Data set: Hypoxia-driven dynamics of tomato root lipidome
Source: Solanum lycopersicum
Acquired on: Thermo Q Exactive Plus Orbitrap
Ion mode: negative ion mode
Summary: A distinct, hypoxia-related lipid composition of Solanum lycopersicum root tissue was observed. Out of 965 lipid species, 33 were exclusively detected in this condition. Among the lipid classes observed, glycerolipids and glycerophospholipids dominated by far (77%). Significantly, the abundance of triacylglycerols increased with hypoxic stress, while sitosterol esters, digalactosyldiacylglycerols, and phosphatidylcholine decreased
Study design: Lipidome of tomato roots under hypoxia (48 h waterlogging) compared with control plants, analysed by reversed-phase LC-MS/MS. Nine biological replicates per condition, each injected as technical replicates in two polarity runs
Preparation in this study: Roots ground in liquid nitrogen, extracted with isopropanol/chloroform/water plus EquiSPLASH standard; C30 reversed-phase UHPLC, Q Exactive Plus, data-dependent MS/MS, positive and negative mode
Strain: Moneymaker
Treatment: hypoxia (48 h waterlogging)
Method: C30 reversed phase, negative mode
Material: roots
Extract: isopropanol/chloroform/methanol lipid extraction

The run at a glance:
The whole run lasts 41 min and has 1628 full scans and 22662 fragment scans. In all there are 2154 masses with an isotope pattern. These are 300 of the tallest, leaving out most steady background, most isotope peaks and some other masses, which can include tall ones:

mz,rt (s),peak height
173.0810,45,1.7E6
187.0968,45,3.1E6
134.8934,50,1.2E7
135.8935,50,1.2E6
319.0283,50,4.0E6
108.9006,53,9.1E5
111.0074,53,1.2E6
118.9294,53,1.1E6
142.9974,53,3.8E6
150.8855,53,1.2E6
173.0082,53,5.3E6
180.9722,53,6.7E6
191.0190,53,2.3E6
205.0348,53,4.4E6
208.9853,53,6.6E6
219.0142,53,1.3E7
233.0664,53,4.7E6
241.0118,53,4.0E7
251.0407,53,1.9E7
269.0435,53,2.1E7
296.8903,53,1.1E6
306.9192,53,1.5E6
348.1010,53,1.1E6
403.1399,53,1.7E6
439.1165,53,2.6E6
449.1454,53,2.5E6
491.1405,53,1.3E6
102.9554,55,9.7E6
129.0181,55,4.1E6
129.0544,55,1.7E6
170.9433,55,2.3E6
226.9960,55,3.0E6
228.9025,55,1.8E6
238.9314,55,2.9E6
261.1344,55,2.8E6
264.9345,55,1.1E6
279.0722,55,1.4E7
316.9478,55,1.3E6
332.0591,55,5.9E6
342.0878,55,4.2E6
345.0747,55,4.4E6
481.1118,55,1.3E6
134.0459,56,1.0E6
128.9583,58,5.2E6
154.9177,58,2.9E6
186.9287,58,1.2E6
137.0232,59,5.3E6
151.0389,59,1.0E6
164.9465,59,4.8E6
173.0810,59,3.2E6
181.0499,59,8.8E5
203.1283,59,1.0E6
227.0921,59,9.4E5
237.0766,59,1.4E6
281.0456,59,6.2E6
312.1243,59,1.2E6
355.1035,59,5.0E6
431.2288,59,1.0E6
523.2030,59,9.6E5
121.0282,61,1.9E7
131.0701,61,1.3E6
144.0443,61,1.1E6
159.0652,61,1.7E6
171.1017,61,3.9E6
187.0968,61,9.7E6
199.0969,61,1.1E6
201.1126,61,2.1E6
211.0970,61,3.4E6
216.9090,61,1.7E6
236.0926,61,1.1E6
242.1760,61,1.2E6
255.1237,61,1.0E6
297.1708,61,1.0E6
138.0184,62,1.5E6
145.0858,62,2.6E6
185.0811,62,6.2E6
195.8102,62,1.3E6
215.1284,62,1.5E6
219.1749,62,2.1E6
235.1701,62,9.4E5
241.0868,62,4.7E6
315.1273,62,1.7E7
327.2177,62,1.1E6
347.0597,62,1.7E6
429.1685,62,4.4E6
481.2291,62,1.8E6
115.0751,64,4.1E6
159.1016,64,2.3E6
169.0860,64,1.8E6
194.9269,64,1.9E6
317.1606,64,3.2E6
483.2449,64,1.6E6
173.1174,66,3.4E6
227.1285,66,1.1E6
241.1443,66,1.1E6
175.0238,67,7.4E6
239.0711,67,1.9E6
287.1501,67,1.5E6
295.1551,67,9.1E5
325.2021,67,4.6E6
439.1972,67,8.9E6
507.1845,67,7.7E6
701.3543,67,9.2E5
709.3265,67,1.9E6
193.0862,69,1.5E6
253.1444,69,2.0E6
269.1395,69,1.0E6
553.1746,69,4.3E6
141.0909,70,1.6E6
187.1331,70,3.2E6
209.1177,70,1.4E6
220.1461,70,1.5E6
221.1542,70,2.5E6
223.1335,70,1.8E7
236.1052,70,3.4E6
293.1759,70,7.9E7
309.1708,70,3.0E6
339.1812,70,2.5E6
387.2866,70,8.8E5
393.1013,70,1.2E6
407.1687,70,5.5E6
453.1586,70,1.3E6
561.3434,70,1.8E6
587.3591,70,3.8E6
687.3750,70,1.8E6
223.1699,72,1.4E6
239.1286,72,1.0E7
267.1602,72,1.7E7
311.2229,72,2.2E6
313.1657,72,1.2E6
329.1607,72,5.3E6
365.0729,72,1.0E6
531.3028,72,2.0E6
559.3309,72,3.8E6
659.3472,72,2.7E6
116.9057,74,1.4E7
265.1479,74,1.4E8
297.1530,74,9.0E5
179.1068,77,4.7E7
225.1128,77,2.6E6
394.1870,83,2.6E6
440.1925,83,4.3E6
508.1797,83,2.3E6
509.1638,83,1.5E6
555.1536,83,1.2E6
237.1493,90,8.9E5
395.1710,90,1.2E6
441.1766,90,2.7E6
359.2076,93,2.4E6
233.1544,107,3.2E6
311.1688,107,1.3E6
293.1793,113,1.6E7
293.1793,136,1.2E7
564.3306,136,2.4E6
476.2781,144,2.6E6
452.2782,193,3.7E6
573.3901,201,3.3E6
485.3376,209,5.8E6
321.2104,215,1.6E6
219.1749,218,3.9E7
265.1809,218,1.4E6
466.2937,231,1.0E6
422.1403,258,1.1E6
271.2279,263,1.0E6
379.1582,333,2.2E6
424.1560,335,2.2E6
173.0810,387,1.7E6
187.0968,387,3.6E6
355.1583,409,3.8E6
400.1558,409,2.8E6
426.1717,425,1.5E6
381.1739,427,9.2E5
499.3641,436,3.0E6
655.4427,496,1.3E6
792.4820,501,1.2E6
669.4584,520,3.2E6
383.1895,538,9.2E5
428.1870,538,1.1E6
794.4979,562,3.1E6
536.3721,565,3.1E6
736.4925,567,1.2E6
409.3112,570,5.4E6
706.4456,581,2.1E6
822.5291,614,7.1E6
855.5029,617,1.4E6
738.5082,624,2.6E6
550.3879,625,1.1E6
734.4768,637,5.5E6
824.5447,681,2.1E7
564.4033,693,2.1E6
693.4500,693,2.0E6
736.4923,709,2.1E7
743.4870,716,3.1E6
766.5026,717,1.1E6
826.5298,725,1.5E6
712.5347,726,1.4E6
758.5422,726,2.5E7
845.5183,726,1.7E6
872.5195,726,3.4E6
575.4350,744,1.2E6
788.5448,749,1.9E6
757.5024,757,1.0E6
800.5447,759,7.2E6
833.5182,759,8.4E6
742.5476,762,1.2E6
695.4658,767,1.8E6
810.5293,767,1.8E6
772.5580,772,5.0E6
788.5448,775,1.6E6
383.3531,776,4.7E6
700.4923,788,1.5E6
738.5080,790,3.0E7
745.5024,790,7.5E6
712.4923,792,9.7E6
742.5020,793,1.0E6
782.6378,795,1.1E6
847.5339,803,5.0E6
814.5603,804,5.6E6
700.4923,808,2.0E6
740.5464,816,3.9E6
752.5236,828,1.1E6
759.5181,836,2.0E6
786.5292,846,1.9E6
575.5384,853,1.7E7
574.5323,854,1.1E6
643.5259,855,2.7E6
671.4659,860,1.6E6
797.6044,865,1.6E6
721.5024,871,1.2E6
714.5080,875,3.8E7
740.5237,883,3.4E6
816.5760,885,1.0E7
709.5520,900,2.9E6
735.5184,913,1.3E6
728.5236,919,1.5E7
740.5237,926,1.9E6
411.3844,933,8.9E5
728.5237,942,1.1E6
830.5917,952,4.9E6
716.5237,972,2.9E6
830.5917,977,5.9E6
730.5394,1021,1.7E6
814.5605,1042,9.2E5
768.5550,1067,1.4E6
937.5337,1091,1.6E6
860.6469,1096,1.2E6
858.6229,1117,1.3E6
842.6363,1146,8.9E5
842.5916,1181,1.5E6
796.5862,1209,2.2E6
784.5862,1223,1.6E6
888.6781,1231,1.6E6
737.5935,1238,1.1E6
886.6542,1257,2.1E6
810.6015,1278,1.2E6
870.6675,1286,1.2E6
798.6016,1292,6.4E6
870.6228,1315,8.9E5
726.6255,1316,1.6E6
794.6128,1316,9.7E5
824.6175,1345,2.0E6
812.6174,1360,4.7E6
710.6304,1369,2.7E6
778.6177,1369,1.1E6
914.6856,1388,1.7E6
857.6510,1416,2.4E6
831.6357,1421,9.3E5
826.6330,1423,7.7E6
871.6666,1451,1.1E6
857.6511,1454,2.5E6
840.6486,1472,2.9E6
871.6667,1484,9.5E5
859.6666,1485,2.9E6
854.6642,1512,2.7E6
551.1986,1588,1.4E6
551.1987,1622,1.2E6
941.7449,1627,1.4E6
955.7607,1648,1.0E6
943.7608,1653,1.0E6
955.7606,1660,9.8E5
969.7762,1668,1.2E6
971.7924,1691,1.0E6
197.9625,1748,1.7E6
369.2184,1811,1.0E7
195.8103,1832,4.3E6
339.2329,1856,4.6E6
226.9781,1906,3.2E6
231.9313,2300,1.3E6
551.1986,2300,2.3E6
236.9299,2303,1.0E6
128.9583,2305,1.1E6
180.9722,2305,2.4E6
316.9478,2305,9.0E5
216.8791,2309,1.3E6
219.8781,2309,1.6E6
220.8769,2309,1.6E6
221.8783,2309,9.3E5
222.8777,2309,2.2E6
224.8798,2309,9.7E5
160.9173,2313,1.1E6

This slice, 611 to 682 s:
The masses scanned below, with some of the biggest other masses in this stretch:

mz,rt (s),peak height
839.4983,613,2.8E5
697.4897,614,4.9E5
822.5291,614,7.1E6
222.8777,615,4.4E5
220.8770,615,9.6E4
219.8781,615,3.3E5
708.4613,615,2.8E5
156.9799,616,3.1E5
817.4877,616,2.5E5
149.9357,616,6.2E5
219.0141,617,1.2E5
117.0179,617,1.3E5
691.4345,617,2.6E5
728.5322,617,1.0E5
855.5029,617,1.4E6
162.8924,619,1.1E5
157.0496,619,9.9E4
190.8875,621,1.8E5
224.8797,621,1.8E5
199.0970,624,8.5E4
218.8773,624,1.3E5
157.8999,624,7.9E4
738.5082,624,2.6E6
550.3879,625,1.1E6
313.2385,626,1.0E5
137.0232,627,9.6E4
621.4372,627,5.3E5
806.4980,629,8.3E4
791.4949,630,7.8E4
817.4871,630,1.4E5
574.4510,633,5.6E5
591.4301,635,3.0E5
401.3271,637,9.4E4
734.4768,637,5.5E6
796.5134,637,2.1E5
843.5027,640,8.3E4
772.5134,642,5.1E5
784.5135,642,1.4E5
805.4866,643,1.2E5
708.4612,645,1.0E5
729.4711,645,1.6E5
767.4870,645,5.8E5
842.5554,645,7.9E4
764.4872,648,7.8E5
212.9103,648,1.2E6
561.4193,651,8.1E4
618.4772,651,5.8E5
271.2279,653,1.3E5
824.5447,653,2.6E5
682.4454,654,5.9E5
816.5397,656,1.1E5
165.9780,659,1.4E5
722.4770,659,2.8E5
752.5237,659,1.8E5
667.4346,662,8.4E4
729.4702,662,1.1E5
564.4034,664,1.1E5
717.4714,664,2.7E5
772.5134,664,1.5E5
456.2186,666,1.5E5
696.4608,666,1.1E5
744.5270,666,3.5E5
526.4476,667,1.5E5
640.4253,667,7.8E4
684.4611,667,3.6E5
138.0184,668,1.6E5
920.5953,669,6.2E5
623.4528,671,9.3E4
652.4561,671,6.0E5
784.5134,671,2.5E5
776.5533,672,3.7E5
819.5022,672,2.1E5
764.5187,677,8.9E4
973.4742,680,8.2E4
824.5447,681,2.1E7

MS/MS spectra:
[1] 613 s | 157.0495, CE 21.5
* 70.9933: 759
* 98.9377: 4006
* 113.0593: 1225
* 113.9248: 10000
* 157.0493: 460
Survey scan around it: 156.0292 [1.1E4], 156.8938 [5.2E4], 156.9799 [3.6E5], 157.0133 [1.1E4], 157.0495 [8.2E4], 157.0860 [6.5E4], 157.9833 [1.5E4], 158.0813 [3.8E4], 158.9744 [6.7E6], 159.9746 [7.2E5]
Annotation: Reads as inorganic or metal-containing ion. The spectrum may be mixed.

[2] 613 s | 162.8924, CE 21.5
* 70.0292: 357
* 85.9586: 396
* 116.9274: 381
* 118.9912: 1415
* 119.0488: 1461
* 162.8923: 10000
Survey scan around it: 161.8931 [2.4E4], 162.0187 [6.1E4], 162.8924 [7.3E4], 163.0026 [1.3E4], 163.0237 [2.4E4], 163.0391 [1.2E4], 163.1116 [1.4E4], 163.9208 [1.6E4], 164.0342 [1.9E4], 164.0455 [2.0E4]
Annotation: Reads as inorganic or metal-containing ion. This scan alone may not settle the call.

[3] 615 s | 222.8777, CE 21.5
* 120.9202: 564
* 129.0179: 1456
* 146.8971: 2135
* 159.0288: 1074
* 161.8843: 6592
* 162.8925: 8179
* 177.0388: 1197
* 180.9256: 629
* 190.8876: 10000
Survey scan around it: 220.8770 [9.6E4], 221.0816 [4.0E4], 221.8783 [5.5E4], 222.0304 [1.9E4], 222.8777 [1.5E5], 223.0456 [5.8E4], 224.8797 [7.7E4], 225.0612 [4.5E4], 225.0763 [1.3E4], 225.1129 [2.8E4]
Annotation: Reads as inorganic or metal-containing ion.

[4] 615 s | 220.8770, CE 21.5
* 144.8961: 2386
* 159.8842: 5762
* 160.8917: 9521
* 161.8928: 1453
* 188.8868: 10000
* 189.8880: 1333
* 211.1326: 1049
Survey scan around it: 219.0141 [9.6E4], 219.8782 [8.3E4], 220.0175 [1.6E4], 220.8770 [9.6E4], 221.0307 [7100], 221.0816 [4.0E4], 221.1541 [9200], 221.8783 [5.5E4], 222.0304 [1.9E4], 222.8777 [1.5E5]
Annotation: Reads as inorganic or metal-containing ion.

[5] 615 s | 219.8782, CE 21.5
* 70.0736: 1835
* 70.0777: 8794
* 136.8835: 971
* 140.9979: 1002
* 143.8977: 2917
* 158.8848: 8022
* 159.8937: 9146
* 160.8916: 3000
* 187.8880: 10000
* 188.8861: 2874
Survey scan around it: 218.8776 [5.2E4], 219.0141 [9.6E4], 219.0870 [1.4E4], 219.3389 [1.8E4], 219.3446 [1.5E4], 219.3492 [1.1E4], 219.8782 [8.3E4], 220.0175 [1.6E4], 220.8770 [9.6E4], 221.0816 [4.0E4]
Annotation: Reads as inorganic or metal-containing ion.

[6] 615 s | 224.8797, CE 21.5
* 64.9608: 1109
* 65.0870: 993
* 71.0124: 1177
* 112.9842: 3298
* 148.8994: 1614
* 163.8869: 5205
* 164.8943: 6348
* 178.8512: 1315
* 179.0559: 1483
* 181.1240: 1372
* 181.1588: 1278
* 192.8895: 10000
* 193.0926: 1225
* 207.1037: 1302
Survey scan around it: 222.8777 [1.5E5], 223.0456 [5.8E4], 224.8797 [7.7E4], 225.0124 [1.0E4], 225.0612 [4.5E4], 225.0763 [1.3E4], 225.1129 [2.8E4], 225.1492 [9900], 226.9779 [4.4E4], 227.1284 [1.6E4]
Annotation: Reads as inorganic or metal-containing ion. The spectrum may be mixed.

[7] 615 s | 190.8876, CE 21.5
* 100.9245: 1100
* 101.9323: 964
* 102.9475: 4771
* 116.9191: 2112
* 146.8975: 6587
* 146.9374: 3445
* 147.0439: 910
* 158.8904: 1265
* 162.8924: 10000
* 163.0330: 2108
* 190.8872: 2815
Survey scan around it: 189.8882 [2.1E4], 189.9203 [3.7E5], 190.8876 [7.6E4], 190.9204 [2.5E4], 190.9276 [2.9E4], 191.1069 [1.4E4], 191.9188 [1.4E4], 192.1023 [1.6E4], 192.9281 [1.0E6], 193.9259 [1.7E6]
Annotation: Reads as inorganic or metal-containing ion. The spectrum may be mixed.

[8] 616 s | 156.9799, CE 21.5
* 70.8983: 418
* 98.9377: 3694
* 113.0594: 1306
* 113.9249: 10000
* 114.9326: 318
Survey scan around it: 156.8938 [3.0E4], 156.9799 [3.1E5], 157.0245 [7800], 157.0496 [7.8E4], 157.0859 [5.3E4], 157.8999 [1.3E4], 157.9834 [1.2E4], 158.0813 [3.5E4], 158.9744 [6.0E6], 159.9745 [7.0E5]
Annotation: Reads as inorganic or metal-containing ion.

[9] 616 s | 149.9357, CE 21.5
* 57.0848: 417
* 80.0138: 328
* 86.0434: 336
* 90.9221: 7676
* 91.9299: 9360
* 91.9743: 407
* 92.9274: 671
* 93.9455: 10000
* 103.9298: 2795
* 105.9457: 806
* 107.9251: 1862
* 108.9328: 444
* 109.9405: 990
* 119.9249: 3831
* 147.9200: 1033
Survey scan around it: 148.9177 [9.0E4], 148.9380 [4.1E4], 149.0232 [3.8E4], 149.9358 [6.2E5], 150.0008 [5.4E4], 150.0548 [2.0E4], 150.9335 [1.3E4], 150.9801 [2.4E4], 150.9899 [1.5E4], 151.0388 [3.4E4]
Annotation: Reads as inorganic or metal-containing ion.

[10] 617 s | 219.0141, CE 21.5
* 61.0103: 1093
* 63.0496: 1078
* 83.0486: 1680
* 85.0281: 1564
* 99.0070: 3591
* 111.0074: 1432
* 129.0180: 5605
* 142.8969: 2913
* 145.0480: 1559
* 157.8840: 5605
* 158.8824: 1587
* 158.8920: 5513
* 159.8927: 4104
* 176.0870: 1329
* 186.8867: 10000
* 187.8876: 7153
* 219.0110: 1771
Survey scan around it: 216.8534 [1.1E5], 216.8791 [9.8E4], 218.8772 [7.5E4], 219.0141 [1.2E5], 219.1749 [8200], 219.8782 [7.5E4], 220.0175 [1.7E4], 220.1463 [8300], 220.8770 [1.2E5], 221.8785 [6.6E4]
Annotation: Reads as inorganic or metal-containing ion.

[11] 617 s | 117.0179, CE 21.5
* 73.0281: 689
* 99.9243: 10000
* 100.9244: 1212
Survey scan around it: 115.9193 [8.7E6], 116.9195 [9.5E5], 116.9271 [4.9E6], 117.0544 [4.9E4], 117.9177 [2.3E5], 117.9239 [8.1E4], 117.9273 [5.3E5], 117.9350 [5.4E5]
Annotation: Reads as inorganic or metal-containing ion. The spectrum may be mixed.

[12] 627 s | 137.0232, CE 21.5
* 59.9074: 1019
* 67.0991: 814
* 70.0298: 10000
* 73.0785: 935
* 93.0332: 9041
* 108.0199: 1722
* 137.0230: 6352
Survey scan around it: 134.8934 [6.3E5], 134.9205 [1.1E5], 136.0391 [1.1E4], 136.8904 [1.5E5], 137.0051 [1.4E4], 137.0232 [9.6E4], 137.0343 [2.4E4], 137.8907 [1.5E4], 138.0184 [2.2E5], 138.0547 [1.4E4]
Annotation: Losses from the precursor: CO2 to 93.0332. The spectrum may be mixed.

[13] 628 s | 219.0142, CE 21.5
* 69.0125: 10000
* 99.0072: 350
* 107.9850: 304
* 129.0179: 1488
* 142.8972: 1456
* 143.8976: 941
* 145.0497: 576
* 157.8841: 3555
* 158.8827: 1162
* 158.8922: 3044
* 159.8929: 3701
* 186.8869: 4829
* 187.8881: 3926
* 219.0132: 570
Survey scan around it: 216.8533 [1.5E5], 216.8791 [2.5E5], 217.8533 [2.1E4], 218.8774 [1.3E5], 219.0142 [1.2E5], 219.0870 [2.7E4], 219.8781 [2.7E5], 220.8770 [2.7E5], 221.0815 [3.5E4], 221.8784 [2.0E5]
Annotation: Reads as inorganic or metal-containing ion. The spectrum may be mixed.

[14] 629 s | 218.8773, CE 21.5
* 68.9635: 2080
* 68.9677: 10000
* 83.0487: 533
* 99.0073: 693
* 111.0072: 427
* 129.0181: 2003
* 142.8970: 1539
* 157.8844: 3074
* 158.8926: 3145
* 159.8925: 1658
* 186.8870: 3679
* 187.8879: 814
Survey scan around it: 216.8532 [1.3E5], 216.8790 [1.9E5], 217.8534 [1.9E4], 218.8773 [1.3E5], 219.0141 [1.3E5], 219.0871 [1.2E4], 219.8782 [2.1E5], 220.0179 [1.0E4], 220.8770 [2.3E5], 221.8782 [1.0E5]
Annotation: Reads as inorganic or metal-containing ion. The spectrum may be mixed.

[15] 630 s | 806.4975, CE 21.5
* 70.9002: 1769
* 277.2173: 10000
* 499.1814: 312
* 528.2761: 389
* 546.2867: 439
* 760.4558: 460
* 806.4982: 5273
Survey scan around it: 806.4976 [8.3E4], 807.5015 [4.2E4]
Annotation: Best ion formula, uncertain: C42H74NNaO10P-. This ion alone may not settle the call.
Peak formulas, by exact mass:
  806.4982 C42H74NNaO10P- precursor
  277.2173 C18H29O2-

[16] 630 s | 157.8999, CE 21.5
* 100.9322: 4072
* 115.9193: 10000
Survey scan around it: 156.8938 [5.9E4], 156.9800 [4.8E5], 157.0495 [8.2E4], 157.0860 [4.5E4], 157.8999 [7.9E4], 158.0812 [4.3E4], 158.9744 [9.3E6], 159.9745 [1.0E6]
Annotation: Reads as inorganic or metal-containing ion.

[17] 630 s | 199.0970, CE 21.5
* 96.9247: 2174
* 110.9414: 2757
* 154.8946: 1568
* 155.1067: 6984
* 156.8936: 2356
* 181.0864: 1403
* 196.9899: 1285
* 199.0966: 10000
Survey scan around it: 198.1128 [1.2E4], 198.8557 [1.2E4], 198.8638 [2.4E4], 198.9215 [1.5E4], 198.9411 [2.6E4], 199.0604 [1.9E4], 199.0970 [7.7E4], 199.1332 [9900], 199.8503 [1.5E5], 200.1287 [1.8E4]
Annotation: Losses from the precursor: CO2 to 155.1067. The spectrum may be mixed.

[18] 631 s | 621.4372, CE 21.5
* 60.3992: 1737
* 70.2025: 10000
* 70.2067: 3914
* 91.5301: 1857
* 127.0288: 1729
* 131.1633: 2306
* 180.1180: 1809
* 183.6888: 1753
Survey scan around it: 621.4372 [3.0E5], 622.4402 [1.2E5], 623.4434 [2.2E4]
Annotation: Best ion formula, uncertain: C36H61O8-. Some main peaks are unassigned, so the spectrum may be mixed.

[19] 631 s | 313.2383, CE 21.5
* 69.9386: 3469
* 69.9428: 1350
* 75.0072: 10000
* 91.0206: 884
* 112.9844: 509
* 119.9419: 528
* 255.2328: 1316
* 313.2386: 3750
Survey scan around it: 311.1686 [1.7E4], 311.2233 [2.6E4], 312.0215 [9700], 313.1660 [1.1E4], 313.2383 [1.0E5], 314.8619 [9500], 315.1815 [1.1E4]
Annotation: Best ion formula, uncertain: C18H33O4-. Some main peaks are unassigned, so the spectrum may be mixed.

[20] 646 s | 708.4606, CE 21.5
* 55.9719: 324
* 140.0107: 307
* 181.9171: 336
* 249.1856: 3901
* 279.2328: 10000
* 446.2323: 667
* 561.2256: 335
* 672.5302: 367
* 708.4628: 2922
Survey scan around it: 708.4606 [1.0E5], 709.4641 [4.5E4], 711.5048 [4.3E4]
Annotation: phosphatidylethanolamine; PE 16:3_18:2; C39H68NO8P; [M-H]-. Chain lengths come from the fragments; sn-positions and double-bond positions are open.
Peak formulas, by exact mass:
  708.4628 C39H67NO8P- precursor
  446.2323 C21H37NO7P-
  279.2328 C18H31O2-
  249.1856 C16H25O2-

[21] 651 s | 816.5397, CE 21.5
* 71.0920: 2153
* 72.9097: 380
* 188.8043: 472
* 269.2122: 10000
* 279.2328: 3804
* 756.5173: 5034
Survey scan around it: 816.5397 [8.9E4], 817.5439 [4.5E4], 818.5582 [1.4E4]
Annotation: A weak lead: PC 34:3;O, C42H78NO9P, [M+HCOO]-.
Peak formulas, by exact mass:
  756.5173 C41H75NO9P- loss of C2H4O2
  279.2328 C18H31O2-
  269.2122 C16H29O3-

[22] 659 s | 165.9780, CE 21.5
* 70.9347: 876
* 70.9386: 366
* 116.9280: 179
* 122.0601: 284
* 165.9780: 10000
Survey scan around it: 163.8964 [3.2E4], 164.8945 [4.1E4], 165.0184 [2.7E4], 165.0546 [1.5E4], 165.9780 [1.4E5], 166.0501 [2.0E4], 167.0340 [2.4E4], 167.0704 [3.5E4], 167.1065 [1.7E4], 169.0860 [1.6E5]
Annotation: Reads as inorganic or metal-containing ion.

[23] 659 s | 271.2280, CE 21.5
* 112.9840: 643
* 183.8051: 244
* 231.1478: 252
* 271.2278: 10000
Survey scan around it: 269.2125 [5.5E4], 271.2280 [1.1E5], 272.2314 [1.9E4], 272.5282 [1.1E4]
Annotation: Best ion formula, uncertain: C16H31O3-.

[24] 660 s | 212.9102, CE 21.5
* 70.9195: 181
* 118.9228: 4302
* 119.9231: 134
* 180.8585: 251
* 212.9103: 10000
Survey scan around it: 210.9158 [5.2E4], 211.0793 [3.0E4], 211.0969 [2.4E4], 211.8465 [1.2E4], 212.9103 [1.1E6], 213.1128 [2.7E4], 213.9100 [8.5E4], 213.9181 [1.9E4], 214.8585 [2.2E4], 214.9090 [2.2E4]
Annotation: Reads as inorganic or metal-containing ion.

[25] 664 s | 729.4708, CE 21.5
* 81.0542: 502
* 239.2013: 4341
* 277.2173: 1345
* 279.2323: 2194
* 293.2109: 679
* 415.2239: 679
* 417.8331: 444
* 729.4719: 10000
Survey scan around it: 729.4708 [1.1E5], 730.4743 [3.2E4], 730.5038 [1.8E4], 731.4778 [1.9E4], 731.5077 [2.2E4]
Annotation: Likely formula C39H71O10P ([M-H]-, ion C39H70O10P-). Class: Glycerophospholipids.
Peak formulas, by exact mass:
  729.4719 C39H70O10P- precursor
  279.2323 C18H31O2-
  277.2173 C18H29O2-
  239.2013 C15H27O2-

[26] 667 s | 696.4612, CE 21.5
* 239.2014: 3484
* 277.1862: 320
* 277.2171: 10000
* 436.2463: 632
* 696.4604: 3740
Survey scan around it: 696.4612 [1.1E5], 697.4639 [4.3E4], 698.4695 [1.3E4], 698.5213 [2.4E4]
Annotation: Level 3: PE 15:1_18:3 | C38H68NO8P | [M-H]-.
Peak formulas, by exact mass:
  696.4604 C38H67NO8P- precursor
  436.2463 C20H39NO7P-
  277.2171 C18H29O2-
  239.2014 C15H27O2-

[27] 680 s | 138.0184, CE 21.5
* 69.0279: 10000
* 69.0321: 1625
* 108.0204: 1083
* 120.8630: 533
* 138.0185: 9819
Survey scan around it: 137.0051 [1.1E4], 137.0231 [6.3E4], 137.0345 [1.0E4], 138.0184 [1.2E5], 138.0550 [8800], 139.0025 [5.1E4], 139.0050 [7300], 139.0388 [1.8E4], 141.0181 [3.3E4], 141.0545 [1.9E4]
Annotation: Reads as inorganic or metal-containing ion. This scan alone may not settle the call.

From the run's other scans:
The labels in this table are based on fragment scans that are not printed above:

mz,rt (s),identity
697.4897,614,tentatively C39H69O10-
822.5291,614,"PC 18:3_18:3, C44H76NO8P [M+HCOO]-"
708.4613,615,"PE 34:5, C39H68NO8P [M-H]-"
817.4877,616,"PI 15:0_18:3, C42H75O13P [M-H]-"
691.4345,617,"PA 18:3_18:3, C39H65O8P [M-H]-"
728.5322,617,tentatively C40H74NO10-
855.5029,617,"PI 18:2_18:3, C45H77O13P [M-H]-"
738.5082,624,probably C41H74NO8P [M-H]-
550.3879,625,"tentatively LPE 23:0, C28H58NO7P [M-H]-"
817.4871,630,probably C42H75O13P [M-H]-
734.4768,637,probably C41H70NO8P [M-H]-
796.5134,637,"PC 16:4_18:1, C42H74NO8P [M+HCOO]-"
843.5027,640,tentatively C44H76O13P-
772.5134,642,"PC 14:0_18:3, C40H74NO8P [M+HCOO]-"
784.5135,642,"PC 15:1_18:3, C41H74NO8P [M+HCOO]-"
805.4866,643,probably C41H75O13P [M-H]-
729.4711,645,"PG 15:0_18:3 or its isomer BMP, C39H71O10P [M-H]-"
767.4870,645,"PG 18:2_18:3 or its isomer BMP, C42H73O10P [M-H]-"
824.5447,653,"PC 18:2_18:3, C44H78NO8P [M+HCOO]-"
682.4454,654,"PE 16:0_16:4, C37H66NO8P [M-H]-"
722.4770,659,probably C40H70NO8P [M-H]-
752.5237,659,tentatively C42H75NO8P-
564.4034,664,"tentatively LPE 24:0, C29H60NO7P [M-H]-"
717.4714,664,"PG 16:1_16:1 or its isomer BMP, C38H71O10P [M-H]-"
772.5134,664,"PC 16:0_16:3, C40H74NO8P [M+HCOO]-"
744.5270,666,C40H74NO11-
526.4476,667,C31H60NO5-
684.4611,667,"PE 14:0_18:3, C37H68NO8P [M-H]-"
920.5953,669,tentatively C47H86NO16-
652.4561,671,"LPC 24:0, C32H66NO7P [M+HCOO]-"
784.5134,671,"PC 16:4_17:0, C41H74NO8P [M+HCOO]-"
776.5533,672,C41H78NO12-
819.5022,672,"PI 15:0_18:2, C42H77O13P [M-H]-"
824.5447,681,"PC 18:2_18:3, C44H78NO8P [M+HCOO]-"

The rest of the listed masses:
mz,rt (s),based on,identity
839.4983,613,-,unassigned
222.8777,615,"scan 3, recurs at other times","probably an inorganic or metal-containing ion (perhaps background, or a peak's tail)"
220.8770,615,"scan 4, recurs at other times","probably an inorganic or metal-containing ion (perhaps background, or a peak's tail)"
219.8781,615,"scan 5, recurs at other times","probably an inorganic or metal-containing ion (perhaps background, or a peak's tail)"
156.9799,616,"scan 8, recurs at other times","probably an inorganic or metal-containing ion (perhaps background, or a peak's tail)"
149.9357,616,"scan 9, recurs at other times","probably an inorganic or metal-containing ion (perhaps background, or a peak's tail)"
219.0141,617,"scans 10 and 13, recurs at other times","probably an inorganic or metal-containing ion (perhaps background, or a peak's tail)"
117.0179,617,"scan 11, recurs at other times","probably an inorganic or metal-containing ion (perhaps background, or a peak's tail)"
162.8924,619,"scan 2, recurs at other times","probably an inorganic or metal-containing ion (perhaps background, or a peak's tail)"
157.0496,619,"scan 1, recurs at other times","probably an inorganic or metal-containing ion (perhaps background, or a peak's tail)"
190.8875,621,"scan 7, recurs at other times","probably an inorganic or metal-containing ion (perhaps background, or a peak's tail)"
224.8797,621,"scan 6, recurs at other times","probably an inorganic or metal-containing ion (perhaps background, or a peak's tail)"
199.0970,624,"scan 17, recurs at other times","unassigned (perhaps background, or a peak's tail)"
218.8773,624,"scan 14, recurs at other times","probably an inorganic or metal-containing ion (perhaps background, or a peak's tail)"
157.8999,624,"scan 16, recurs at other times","probably an inorganic or metal-containing ion (perhaps background, or a peak's tail)"
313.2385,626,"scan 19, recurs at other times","tentatively C18H33O4- (the spectrum may be mixed) (perhaps background, or a peak's tail)"
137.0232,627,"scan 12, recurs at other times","unassigned (perhaps background, or a peak's tail)"
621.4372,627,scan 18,tentatively C36H61O8- (the spectrum may be mixed)
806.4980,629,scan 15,tentatively C42H74NNaO10P-
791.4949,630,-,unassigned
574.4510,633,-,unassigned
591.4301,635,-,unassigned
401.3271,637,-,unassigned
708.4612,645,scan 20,"PE 16:3_18:2, C39H68NO8P [M-H]-"
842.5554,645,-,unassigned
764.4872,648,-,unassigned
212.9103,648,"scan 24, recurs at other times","probably an inorganic or metal-containing ion (perhaps background, or a peak's tail)"
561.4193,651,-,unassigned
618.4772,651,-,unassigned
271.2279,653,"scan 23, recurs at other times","tentatively C16H31O3- (perhaps background, or a peak's tail)"
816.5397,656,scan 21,"tentatively PC 34:3;O, C42H78NO9P [M+HCOO]-"
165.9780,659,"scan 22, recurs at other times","probably an inorganic or metal-containing ion (perhaps background, or a peak's tail)"
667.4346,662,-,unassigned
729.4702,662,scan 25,probably C39H71O10P [M-H]-
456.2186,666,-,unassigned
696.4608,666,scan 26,"PE 15:1_18:3, C38H68NO8P [M-H]-"
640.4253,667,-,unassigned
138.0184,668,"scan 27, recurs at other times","probably an inorganic or metal-containing ion (perhaps background, or a peak's tail)"
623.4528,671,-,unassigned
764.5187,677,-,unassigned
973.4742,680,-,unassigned